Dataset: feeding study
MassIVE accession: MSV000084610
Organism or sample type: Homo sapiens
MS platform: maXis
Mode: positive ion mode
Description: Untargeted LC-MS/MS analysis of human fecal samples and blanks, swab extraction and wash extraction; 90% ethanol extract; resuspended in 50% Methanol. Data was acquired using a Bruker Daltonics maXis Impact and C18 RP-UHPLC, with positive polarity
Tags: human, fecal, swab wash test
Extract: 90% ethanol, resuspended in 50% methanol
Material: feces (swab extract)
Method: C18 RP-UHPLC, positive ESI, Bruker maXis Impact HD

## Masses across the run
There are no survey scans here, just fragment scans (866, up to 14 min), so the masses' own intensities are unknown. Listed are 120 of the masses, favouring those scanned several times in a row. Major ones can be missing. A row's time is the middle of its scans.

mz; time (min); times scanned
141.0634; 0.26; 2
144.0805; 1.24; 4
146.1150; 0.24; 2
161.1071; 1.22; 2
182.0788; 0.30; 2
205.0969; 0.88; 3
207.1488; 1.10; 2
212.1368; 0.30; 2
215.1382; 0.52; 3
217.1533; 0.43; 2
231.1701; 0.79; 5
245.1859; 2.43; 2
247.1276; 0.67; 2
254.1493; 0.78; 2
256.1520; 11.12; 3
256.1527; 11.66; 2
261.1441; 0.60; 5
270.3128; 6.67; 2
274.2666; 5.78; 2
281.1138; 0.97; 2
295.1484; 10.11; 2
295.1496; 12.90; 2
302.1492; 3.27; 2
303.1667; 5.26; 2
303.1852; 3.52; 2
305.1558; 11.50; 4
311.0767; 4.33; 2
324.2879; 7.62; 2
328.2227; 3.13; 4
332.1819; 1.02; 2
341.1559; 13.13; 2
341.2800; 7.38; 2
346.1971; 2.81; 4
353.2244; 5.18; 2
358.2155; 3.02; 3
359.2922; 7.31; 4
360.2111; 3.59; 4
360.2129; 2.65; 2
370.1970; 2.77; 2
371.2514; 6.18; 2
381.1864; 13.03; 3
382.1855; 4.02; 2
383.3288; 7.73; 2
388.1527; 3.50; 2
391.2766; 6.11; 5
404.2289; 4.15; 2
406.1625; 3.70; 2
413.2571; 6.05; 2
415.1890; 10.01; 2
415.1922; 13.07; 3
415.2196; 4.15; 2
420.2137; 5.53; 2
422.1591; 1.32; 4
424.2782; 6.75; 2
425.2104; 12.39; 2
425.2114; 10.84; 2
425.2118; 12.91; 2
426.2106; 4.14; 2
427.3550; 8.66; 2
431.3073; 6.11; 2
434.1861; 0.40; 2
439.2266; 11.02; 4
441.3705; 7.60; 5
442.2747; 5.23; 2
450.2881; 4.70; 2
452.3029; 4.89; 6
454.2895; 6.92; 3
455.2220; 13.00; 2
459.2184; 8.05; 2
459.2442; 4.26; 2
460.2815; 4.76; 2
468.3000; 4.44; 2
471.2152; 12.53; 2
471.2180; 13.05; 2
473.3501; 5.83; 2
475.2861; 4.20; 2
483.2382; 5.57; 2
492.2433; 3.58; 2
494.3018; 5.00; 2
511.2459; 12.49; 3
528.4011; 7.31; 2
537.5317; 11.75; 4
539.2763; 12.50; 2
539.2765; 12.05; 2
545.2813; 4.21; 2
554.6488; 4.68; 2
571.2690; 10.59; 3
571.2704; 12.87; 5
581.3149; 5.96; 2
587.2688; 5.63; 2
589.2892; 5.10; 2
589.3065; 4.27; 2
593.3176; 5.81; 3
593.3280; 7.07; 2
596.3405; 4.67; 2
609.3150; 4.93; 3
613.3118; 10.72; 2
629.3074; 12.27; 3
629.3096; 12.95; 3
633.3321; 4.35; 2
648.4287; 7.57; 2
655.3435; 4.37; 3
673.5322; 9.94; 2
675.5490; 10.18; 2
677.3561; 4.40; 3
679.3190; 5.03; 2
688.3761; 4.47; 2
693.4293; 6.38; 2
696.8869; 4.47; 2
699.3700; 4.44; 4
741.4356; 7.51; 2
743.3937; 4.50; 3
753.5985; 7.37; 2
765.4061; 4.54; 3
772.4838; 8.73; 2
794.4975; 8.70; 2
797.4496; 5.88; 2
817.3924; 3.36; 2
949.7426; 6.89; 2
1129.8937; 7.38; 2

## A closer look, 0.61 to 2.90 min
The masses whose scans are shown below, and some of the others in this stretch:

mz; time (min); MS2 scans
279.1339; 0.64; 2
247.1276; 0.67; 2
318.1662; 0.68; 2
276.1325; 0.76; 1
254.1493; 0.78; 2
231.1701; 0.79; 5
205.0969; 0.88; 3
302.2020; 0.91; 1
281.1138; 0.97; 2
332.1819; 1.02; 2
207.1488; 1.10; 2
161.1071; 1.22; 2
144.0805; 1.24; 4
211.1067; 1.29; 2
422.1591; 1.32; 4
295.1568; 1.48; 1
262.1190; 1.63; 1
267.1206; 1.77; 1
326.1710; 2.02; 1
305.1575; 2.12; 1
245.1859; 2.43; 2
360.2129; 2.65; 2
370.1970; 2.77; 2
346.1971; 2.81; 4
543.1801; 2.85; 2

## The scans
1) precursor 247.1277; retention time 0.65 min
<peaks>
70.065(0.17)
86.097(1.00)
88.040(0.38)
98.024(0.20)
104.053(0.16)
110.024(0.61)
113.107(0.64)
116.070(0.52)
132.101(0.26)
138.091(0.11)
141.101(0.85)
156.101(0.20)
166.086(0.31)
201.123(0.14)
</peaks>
C10H18N2O5, [M+H]+: aspartylleucine or an isomer (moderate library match). CC(C)CC(NC(=O)C(N)CC(=O)O)C(=O)O. Compound class: Organic acids and derivatives / Carboxylic acids and derivatives.
Peak assignments:
- m/z 201.123 C9H17N2O3+ (loss of CH2O2)
- m/z 166.086 C9H12NO2+
- m/z 156.101 C8H14NO2+ (loss of C2H5NO3)
- m/z 141.101 C7H13N2O+
- m/z 132.101 C6H14NO2+
- m/z 116.070 C5H10NO2+
- m/z 113.107 C6H13N2+
- m/z 110.024 C5H4NO2+
- m/z 98.024 C4H4NO2+
- m/z 88.040 C3H6NO2+
- m/z 86.097 C5H12N+
- m/z 70.065 C4H8N+

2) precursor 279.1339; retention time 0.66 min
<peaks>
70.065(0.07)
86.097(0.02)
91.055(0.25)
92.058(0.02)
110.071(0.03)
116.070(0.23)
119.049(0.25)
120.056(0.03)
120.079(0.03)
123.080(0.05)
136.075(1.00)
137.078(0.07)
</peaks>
Tentative: tyrosyl-proline (C14H18N2O4, [M+H]+), NC(Cc1ccc(O)cc1)C(=O)N1CCCC1C(=O)O, or a close isomer.
Peak assignments:
- m/z 136.075 C8H10NO+
- m/z 120.079 C8H10N+
- m/z 119.049 C8H7O+
- m/z 116.070 C5H10NO2+
- m/z 91.055 C7H7+
- m/z 86.097 C5H12N+
- m/z 70.065 C4H8N+

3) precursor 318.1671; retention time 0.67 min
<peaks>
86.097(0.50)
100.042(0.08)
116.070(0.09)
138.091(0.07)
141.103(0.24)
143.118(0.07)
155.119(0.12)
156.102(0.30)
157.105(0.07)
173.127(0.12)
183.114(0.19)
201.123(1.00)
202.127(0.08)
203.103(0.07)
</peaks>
C13H24N3O6+; most likely C13H23N3O6 as [M+H]+. No structure assigned. Confidence 0.96.
Peak assignments:
- m/z 203.103 C8H15N2O4+
- m/z 201.123 C9H17N2O3+
- m/z 183.114 C9H15N2O2+
- m/z 173.127 C8H17N2O2+
- m/z 156.102 C8H14NO2+
- m/z 155.119 C8H15N2O+
- m/z 143.118 C7H15N2O+
- m/z 141.103 C7H13N2O+
- m/z 138.091 C8H12NO+
- m/z 116.070 C5H10NO2+
- m/z 86.097 C5H12N+
Ranked candidates for C13H23N3O6 [M+H]+:
- Asp-Leu-Ala, CC(C)CC(NC(=O)C(N)CC(=O)O)C(=O)NC(C)C(=O)O, p=0.08
- Asp-Ile-Ala, CCC(C)C(NC(=O)C(N)CC(=O)O)C(=O)NC(C)C(=O)O, p=0.07
- something else, p=0.85

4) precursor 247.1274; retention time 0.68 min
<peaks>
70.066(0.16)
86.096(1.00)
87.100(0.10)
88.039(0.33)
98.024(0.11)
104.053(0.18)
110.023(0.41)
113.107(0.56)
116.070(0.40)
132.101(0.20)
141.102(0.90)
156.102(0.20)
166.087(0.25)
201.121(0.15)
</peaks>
Formula C10H18N2O5, ion [M+H]+. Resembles aspartylleucine (CC(C)CC(NC(=O)C(N)CC(=O)O)C(=O)O) but not peak for peak; possibly an isomer.
Peak assignments:
- m/z 201.121 C9H17N2O3+ (loss of CH2O2)
- m/z 166.087 C9H12NO2+
- m/z 156.102 C8H14NO2+ (loss of C2H5NO3)
- m/z 141.102 C7H13N2O+
- m/z 132.101 C6H14NO2+
- m/z 116.070 C5H10NO2+
- m/z 113.107 C6H13N2+
- m/z 110.023 C5H4NO2+
- m/z 98.024 C4H4NO2+
- m/z 88.039 C3H6NO2+
- m/z 86.096 C5H12N+
- m/z 70.066 C4H8N+

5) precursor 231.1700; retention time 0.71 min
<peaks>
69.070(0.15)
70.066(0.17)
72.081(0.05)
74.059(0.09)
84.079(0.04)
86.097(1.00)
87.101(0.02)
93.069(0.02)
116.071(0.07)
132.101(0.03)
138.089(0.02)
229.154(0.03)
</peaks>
[M+H]+ of C11H22N2O3; a weak lead is H-Ile-Val-OH, CCC(C)C(N)C(=O)NC(C(=O)O)C(C)C or something close to it. Confidence 0.55.
Peak assignments:
- m/z 116.071 C5H10NO2+
- m/z 86.097 C5H12N+
- m/z 74.059 C3H8NO+
- m/z 72.081 C4H10N+
- m/z 70.066 C4H8N+
- m/z 69.070 C5H9+
Ranked candidates for C11H22N2O3 [M+H]+:
- H-Ile-Val-OH, CCC(C)C(N)C(=O)NC(C(=O)O)C(C)C, p=0.50
- Leucylvaline, CC(C)CC(N)C(=O)NC(C(=O)O)C(C)C, p=0.06
- something else, p=0.44

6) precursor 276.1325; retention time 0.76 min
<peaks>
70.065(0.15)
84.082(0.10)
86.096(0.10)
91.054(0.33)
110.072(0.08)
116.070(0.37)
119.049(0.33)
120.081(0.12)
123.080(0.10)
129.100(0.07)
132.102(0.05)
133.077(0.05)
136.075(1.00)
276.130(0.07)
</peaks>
Candidate ion formulas, none certain: C14H18N3O3+, score 0.53. The first would be C14H17N3O3 as [M+H]+. Under C14H18N3O3+: peaks explained: 136.075 C8H10NO+, 133.077 C8H9N2+, 132.102 C6H14NO2+, 129.100 C6H13N2O+, 120.081 C8H10N+, 119.049 C8H7O+, 116.070 C5H10NO2+, 91.054 C7H7+, 86.096 C5H12N+, 84.082 C5H10N+, 70.065 C4H8N+. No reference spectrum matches.

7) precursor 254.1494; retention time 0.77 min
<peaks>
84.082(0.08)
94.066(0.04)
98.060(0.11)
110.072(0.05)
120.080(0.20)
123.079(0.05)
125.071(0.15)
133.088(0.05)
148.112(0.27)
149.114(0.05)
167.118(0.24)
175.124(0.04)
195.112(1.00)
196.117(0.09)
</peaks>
C12H20N3O3+; most likely C12H19N3O3 as [M+H]+. No structure assigned. This scan alone may not settle the call. Confidence 0.91.
Peak assignments:
- m/z 195.112 C10H15N2O2+ (loss of C2H5NO)
- m/z 175.124 C11H15N2+ (loss of CH5NO3)
- m/z 167.118 C9H15N2O+ (loss of C3H5NO2)
- m/z 148.112 C10H14N+
- m/z 125.071 C6H9N2O+
- m/z 120.080 C8H10N+
- m/z 98.060 C5H8NO+
- m/z 84.082 C5H10N+
Ranked candidates for C12H19N3O3 [M+H]+:
- CC(=O)NCCCC1NC(=O)C2CCCN2C1=O (in silico), p=0.19
- something else, p=0.81

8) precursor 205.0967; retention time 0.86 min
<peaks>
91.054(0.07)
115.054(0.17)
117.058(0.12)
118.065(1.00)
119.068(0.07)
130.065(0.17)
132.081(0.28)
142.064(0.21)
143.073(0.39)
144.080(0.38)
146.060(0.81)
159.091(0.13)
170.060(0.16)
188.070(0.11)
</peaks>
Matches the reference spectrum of Tryptophan. Formula C11H12N2O2, ion [M+H]+, structure NC(Cc1c[nH]c2ccccc12)C(=O)O.
Peak assignments:
- m/z 188.070 C11H10NO2+ (loss of NH3)
- m/z 170.060 C11H8NO+ (loss of H2O + NH3)
- m/z 159.091 C10H11N2+ tryptophan immonium
- m/z 146.060 C9H8NO+ (loss of C2H5NO)
- m/z 144.080 C10H10N+ (loss of CH3NO2)
- m/z 142.064 C10H8N+ (loss of CH5NO2)
- m/z 132.081 C9H10N+ (loss of C2H3NO2)
- m/z 130.065 C9H8N+ indolylmethyl (quinolinium)
- m/z 118.065 C8H8N+ (loss of C3H5NO2)
- m/z 115.054 C9H7+ (loss of C2H6N2O2)
- m/z 91.054 C7H7+

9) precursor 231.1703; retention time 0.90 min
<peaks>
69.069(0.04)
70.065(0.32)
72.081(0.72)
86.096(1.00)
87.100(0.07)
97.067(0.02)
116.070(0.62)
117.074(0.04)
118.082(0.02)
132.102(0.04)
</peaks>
C11H23N2O3+; most likely C11H22N2O3 as [M+H]+. No structure assigned. Confidence 0.98. Class: Carboxylic acids and derivatives.
Peak assignments:
- m/z 116.070 C5H10NO2+
- m/z 86.096 C5H12N+
- m/z 72.081 C4H10N+
- m/z 70.065 C4H8N+
- m/z 69.069 C5H9+

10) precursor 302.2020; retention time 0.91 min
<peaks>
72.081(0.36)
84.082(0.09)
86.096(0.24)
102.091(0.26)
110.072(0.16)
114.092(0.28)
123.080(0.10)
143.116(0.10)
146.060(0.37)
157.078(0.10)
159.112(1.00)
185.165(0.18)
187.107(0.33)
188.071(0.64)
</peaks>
Low-mass fragments fit 86.096 C5H12N+, 84.082 C5H10N+, 72.081 C4H10N+. Formula: undetermined. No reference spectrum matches.

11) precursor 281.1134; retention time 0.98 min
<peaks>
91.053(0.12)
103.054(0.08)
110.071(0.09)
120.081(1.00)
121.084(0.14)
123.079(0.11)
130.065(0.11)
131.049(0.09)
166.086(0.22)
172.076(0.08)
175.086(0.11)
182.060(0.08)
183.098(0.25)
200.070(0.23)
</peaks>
C13H16N2O5, [M+H]+: Asp-Phe or an isomer (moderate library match). NC(CC(=O)O)C(O)=NC(Cc1ccccc1)C(=O)O. Belongs to Organic acids and derivatives / Carboxylic acids and derivatives.
Peak assignments:
- m/z 200.070 C12H10NO2+
- m/z 182.060 C12H8NO+
- m/z 175.086 C10H11N2O+
- m/z 172.076 C11H10NO+
- m/z 166.086 C9H12NO2+
- m/z 131.049 C9H7O+
- m/z 130.065 C9H8N+
- m/z 120.081 C8H10N+
- m/z 103.054 C8H7+
- m/z 91.053 C7H7+

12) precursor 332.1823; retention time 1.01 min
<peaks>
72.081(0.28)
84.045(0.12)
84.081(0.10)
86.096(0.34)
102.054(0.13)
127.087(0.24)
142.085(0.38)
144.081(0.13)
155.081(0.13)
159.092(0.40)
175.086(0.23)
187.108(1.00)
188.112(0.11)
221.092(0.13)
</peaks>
C14H26N3O6+; most likely C14H25N3O6 as [M+H]+. No structure assigned. Confidence 0.92.
Peak assignments:
- m/z 221.092 C11H13N2O3+
- m/z 187.108 C8H15N2O3+
- m/z 175.086 C10H11N2O+
- m/z 159.092 C10H11N2+
- m/z 155.081 C7H11N2O2+
- m/z 144.081 C10H10N+
- m/z 142.085 C7H12NO2+
- m/z 127.087 C6H11N2O+
- m/z 102.054 C4H8NO2+
- m/z 86.096 C5H12N+
- m/z 84.081 C5H10N+
- m/z 84.045 C4H6NO+
- m/z 72.081 C4H10N+
Ranked candidates for C14H25N3O6 [M+H]+:
- Glu-Ala-Ile, CCC(C)C(NC(=O)C(C)NC(=O)C(N)CCC(=O)O)C(=O)O, p=0.08
- Glu-Ala-Leu, CC(C)CC(NC(=O)C(C)NC(=O)C(N)CCC(=O)O)C(=O)O, p=0.03
- something else, p=0.89

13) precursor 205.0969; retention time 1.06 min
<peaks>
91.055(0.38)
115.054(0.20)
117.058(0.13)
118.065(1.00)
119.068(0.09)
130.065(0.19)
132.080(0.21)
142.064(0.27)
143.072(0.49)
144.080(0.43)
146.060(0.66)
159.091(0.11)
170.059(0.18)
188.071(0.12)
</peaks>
[M+H]+, C11H12N2O2, NC(Cc1c[nH]c2ccccc12)C(=O)O, Tryptophan [level 2].
Peak assignments:
- m/z 188.071 C11H10NO2+ (loss of NH3)
- m/z 170.059 C11H8NO+ (loss of H2O + NH3)
- m/z 159.091 C10H11N2+ tryptophan immonium
- m/z 146.060 C9H8NO+ (loss of C2H5NO)
- m/z 144.080 C10H10N+ (loss of CH3NO2)
- m/z 142.064 C10H8N+ (loss of CH5NO2)
- m/z 132.080 C9H10N+ (loss of C2H3NO2)
- m/z 130.065 C9H8N+ indolylmethyl (quinolinium)
- m/z 118.065 C8H8N+ (loss of C3H5NO2)
- m/z 115.054 C9H7+ (loss of C2H6N2O2)
- m/z 91.055 C7H7+

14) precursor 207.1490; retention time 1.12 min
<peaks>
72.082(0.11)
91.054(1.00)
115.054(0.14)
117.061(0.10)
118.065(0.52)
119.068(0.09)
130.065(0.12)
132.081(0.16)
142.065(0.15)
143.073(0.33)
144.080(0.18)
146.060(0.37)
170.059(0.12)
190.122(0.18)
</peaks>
C12H19N2O+; most likely C12H18N2O as [M+H]+. No structure assigned. Confidence 0.98.
Peak assignments:
- m/z 190.122 C12H16NO+ (loss of NH3)
- m/z 144.080 C10H10N+
- m/z 132.081 C9H10N+ (loss of C3H9NO)
- m/z 130.065 C9H8N+
- m/z 118.065 C8H8N+ (loss of C4H11NO)
- m/z 115.054 C9H7+
- m/z 91.054 C7H7+
- m/z 72.082 C4H10N+

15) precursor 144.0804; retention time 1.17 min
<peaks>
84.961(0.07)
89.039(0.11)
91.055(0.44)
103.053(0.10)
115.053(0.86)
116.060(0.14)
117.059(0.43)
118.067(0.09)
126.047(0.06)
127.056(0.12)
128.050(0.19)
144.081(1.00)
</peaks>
Ion formula C10H10N+; adduct and structure open. Confidence 1.00.
Peak assignments:
- m/z 144.081 precursor
- m/z 128.050 C9H6N+ (loss of CH4)
- m/z 115.053 C9H7+ (loss of CH3N)
- m/z 103.053 C8H7+ (loss of C2H3N)
- m/z 91.055 C7H7+ (loss of C3H3N)
- m/z 89.039 C7H5+ (loss of C3H5N)

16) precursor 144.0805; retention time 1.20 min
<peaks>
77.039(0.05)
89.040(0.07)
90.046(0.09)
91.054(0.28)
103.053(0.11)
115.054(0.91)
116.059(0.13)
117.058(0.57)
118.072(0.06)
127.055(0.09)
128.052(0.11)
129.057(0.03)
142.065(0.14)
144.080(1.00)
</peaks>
Ion formula C10H10N+; adduct and structure open. Confidence 1.00. Class: Indoles and derivatives.
Peak assignments:
- m/z 144.080 precursor
- m/z 127.055 C10H7+ (loss of NH3)
- m/z 115.054 C9H7+ (loss of CH3N)
- m/z 103.053 C8H7+ (loss of C2H3N)
- m/z 91.054 C7H7+ (loss of C3H3N)
- m/z 89.040 C7H5+ (loss of C3H5N)
- m/z 77.039 C6H5+ (loss of C4H5N)

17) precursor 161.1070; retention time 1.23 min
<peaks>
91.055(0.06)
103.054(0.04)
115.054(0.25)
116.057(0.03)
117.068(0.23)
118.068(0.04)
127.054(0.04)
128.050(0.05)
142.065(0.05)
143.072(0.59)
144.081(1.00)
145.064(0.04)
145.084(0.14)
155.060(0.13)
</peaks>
Likely Tryptamine, NCCc1c[nH]c2ccccc12 (C10H12N2, [M+H]+). Confidence 0.83. Class: Indoles and derivatives.
Peak assignments:
- m/z 144.081 C10H10N+ (loss of NH3)
- m/z 117.068 C9H9+ (loss of CH4N2)
- m/z 115.054 C9H7+ (loss of CH6N2)
- m/z 91.055 C7H7+ (loss of C3H6N2)
Ranked candidates for C10H12N2 [M+H]+:
- Tryptamine, NCCc1c[nH]c2ccccc12, p=0.83
- something else, p=0.17

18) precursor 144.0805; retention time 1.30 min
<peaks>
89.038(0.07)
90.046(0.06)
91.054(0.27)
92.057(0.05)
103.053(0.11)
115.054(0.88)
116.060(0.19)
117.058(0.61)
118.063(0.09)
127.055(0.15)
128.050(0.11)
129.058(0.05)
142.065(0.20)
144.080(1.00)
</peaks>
Elutes with scan 17, and together they fit one molecule, C10H12N2, as [M+H]+ there and [M+H-NH3]+ here. That would make the ion C10H10N+.
Peak assignments:
- m/z 144.080 precursor
- m/z 128.050 C9H6N+ (loss of CH4)
- m/z 127.055 C10H7+ (loss of NH3)
- m/z 115.054 C9H7+ (loss of CH3N)
- m/z 103.053 C8H7+ (loss of C2H3N)
- m/z 91.054 C7H7+ (loss of C3H3N)
- m/z 89.038 C7H5+ (loss of C3H5N)

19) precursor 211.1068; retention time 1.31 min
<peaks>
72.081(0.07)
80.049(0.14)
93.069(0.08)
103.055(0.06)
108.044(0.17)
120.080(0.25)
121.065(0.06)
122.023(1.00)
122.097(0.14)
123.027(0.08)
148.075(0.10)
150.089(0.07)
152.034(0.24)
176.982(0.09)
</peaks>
C10H15N2O3+; most likely C10H14N2O3 as [M+H]+. No structure assigned. Confidence 0.75.
Peak assignments:
- m/z 152.034 C7H6NO3+ (loss of C3H9N)
- m/z 150.089 C9H12NO+ (loss of CH3NO2)
- m/z 148.075 C9H10NO+ (loss of CH5NO2)
- m/z 122.097 C8H12N+ (loss of C2H3NO3)
- m/z 122.023 C6H4NO2+ (loss of C4H11NO)
- m/z 121.065 C8H9O+ (loss of C2H6N2O2)
- m/z 120.080 C8H10N+ (loss of C2H5NO3)
- m/z 108.044 C6H6NO+
- m/z 103.055 C8H7+
- m/z 93.069 C7H9+
- m/z 80.049 C5H6N+
- m/z 72.081 C4H10N+

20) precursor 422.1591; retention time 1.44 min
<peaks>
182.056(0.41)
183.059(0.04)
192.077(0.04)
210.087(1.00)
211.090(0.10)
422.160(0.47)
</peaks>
[M+H]+ of C19H24ClN5O4; best candidate, uncertain: O=c1n(CCCN2CCN(c3ccc(O)c(Cl)c3)CC2)nc2n1C=CC(O)C2O. Confidence 0.50. Class: Diazinanes.
Ranked candidates for C19H24ClN5O4 [M+H]+:
- O=c1n(CCCN2CCN(c3ccc(O)c(Cl)c3)CC2)nc2n1C=CC(O)C2O, p=0.50
- something else, p=0.50

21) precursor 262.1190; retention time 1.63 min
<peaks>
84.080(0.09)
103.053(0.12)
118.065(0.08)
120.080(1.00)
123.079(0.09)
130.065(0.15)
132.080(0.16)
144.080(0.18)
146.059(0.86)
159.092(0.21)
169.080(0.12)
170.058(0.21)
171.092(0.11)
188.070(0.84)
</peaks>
[M+H]+ of C13H15N3O3; a weak lead is Glycyl-tryptophan, NCC(=O)NC(Cc1c[nH]c2ccccc12)C(=O)O or something close to it. Confidence 0.70.
Peak assignments:
- m/z 188.070 C11H10NO2+ (loss of C2H6N2O)
- m/z 171.092 C11H11N2+ (loss of C2H5NO3)
- m/z 170.058 C11H8NO+ (loss of C2H8N2O2)
- m/z 159.092 C10H11N2+
- m/z 146.059 C9H8NO+
- m/z 144.080 C10H10N+
- m/z 132.080 C9H10N+
- m/z 130.065 C9H8N+
- m/z 120.080 C8H10N+
- m/z 118.065 C8H8N+
- m/z 103.053 C8H7+
- m/z 84.080 C5H10N+

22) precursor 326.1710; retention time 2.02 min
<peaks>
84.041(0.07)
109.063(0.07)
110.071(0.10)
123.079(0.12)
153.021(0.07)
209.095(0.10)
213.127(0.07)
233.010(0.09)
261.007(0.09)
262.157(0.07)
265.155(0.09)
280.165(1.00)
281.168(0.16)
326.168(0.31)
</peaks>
C15H24N3O5+; most likely C15H23N3O5 as [M+H]+. No structure assigned. Confidence 0.76. Class: Carboxylic acids and derivatives. This scan alone may not settle the call.
Peak assignments:
- m/z 326.168 precursor
- m/z 280.165 C14H22N3O3+ (loss of CH2O2)
- m/z 265.155 C14H21N2O3+ (loss of CH3NO2)
- m/z 262.157 C14H20N3O2+ (loss of CH2O2 + H2O)
- m/z 110.071 C5H8N3+
Ranked candidates for C15H23N3O5 [M+H]+:
- O=C(O)CCCCCCCC(=O)NC(Cc1cnc[nH]1)C(=O)O (in silico), p=0.14
- something else, p=0.86

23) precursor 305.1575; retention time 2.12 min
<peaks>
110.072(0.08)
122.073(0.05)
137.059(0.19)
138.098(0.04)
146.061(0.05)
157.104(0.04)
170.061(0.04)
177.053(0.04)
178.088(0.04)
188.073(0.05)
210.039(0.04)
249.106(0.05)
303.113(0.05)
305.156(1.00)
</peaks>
Best ion formula, uncertain: C12H26NaO7+. Another ion of the same compound would help confirm this.

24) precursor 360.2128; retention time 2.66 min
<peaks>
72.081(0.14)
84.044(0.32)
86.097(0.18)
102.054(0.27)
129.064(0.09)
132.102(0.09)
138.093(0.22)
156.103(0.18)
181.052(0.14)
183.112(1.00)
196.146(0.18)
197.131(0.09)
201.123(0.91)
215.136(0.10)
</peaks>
[M+H]+ of C16H29N3O6; a weak lead is Glu-Val-Leu, CC(C)CC(NC(=O)C(NC(=O)C(N)CCC(=O)O)C(C)C)C(=O)O or something close to it. Confidence 0.51.
Peak assignments:
- m/z 215.136 C10H19N2O3+
- m/z 201.123 C9H17N2O3+
- m/z 197.131 C15H17+
- m/z 183.112 C9H15N2O2+
- m/z 156.103 C8H14NO2+
- m/z 138.093 C8H12NO+
- m/z 132.102 C6H14NO2+
- m/z 129.064 C5H9N2O2+
- m/z 102.054 C4H8NO2+
- m/z 86.097 C5H12N+
- m/z 84.044 C4H6NO+
- m/z 72.081 C4H10N+
Ranked candidates for C16H29N3O6 [M+H]+:
- Glu-Val-Leu, CC(C)CC(NC(=O)C(NC(=O)C(N)CCC(=O)O)C(C)C)C(=O)O, p=0.32
- Glu-Val-Ile, CCC(C)C(NC(=O)C(NC(=O)C(N)CCC(=O)O)C(C)C)C(=O)O, p=0.11
- something else, p=0.57

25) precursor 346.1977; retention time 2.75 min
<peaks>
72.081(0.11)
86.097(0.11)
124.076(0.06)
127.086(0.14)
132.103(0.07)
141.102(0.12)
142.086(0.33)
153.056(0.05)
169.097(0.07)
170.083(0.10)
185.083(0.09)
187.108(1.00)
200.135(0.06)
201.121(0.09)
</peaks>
C15H28N3O6+; most likely C15H27N3O6 as [M+H]+. No structure assigned. Confidence 0.95. Class: Polypeptides.
Peak assignments:
- m/z 201.121 C9H17N2O3+
- m/z 187.108 C8H15N2O3+
- m/z 169.097 C8H13N2O2+
- m/z 153.056 C8H9O3+
- m/z 142.086 C7H12NO2+
- m/z 141.102 C7H13N2O+
- m/z 132.103 C6H14NO2+
- m/z 127.086 C6H11N2O+
- m/z 124.076 C7H10NO+
- m/z 86.097 C5H12N+
- m/z 72.081 C4H10N+
Ranked candidates for C15H27N3O6 [M+H]+:
- Asp-Val-Leu, CC(C)CC(NC(=O)C(NC(=O)C(N)CC(=O)O)C(C)C)C(=O)O, p=0.17
- Asp-Val-Ile, CCC(C)C(NC(=O)C(NC(=O)C(N)CC(=O)O)C(C)C)C(=O)O, p=0.08
- something else, p=0.75

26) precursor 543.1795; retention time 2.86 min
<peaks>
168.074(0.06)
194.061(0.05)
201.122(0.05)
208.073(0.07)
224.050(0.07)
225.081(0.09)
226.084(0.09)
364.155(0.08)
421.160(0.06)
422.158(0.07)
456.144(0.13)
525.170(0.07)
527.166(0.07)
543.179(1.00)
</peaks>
Mass differences fit H2O to 525.170. Formula: undetermined. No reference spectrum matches.

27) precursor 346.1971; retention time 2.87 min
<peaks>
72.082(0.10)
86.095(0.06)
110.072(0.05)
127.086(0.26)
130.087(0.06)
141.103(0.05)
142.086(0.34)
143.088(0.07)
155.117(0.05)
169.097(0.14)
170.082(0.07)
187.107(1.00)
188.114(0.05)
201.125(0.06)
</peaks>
[M+H]+ of C15H27N3O6; a weak lead is Asp-Val-Leu, CC(C)CC(NC(=O)C(NC(=O)C(N)CC(=O)O)C(C)C)C(=O)O or something close to it. Confidence 0.50. Class: Polypeptides.
Peak assignments:
- m/z 187.107 C8H15N2O3+
- m/z 170.082 C8H12NO3+
- m/z 169.097 C8H13N2O2+
- m/z 155.117 C8H15N2O+
- m/z 142.086 C7H12NO2+
- m/z 141.103 C7H13N2O+
- m/z 130.087 C6H12NO2+
- m/z 127.086 C6H11N2O+
- m/z 110.072 C5H8N3+
- m/z 86.095 C5H12N+
- m/z 72.082 C4H10N+
Ranked candidates for C15H27N3O6 [M+H]+:
- Asp-Val-Leu, CC(C)CC(NC(=O)C(NC(=O)C(N)CC(=O)O)C(C)C)C(=O)O, p=0.17
- Asp-Val-Ile, CCC(C)C(NC(=O)C(NC(=O)C(N)CC(=O)O)C(C)C)C(=O)O, p=0.08
- something else, p=0.75

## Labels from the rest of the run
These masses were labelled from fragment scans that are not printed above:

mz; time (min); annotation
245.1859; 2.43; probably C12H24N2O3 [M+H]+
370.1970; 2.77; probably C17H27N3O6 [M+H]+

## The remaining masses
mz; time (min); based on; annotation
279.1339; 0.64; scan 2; tentatively tyrosyl-proline or an isomer, C14H18N2O4 [M+H]+
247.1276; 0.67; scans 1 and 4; tentatively aspartylleucine or an isomer, C10H18N2O5 [M+H]+
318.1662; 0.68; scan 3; probably C13H23N3O6 [M+H]+
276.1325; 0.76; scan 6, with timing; probably [M+Na]+ of the molecule that gives 254.1493 (C12H19N3O3)
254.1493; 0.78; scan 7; probably C12H19N3O3 [M+H]+
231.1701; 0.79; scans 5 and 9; tentatively H-Ile-Val-OH or an isomer, C11H22N2O3 [M+H]+
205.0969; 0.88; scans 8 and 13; putatively Tryptophan, C11H12N2O2 [M+H]+
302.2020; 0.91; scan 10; not assigned
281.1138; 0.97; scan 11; tentatively Asp-Phe or an isomer, C13H16N2O5 [M+H]+
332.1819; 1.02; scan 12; probably C14H25N3O6 [M+H]+
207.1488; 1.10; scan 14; probably C12H18N2O [M+H]+
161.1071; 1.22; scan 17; likely Tryptamine, C10H12N2 [M+H]+
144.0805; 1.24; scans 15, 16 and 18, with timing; probably [M+H-NH3]+ of the molecule that gives 161.1071 (likely Tryptamine)
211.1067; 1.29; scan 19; probably C10H14N2O3 [M+H]+
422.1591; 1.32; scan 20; tentatively O=c1n(CCCN2CCN(c3ccc(O)c(Cl)c3)CC2)nc2n1C=CC(O)C2O, C19H24ClN5O4 [M+H]+
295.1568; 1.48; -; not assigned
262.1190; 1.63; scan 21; tentatively Glycyl-tryptophan or an isomer, C13H15N3O3 [M+H]+
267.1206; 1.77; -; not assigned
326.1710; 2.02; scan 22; probably C15H23N3O5 [M+H]+
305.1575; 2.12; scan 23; tentatively C12H26NaO7+
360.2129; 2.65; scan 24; tentatively Glu-Val-Leu or an isomer, C16H29N3O6 [M+H]+
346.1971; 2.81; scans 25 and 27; tentatively Asp-Val-Leu or an isomer, C15H27N3O6 [M+H]+
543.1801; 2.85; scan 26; not assigned

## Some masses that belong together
- At 0.78 min, 2 masses probably come from one molecule, C12H19N3O3: 254.1493 [M+H]+ and 276.1325 [M+Na]+.
- At 1.22 min, 2 masses probably come from one molecule, likely Tryptamine (C10H12N2): 161.1071 [M+H]+ and 144.0805 [M+H-NH3]+.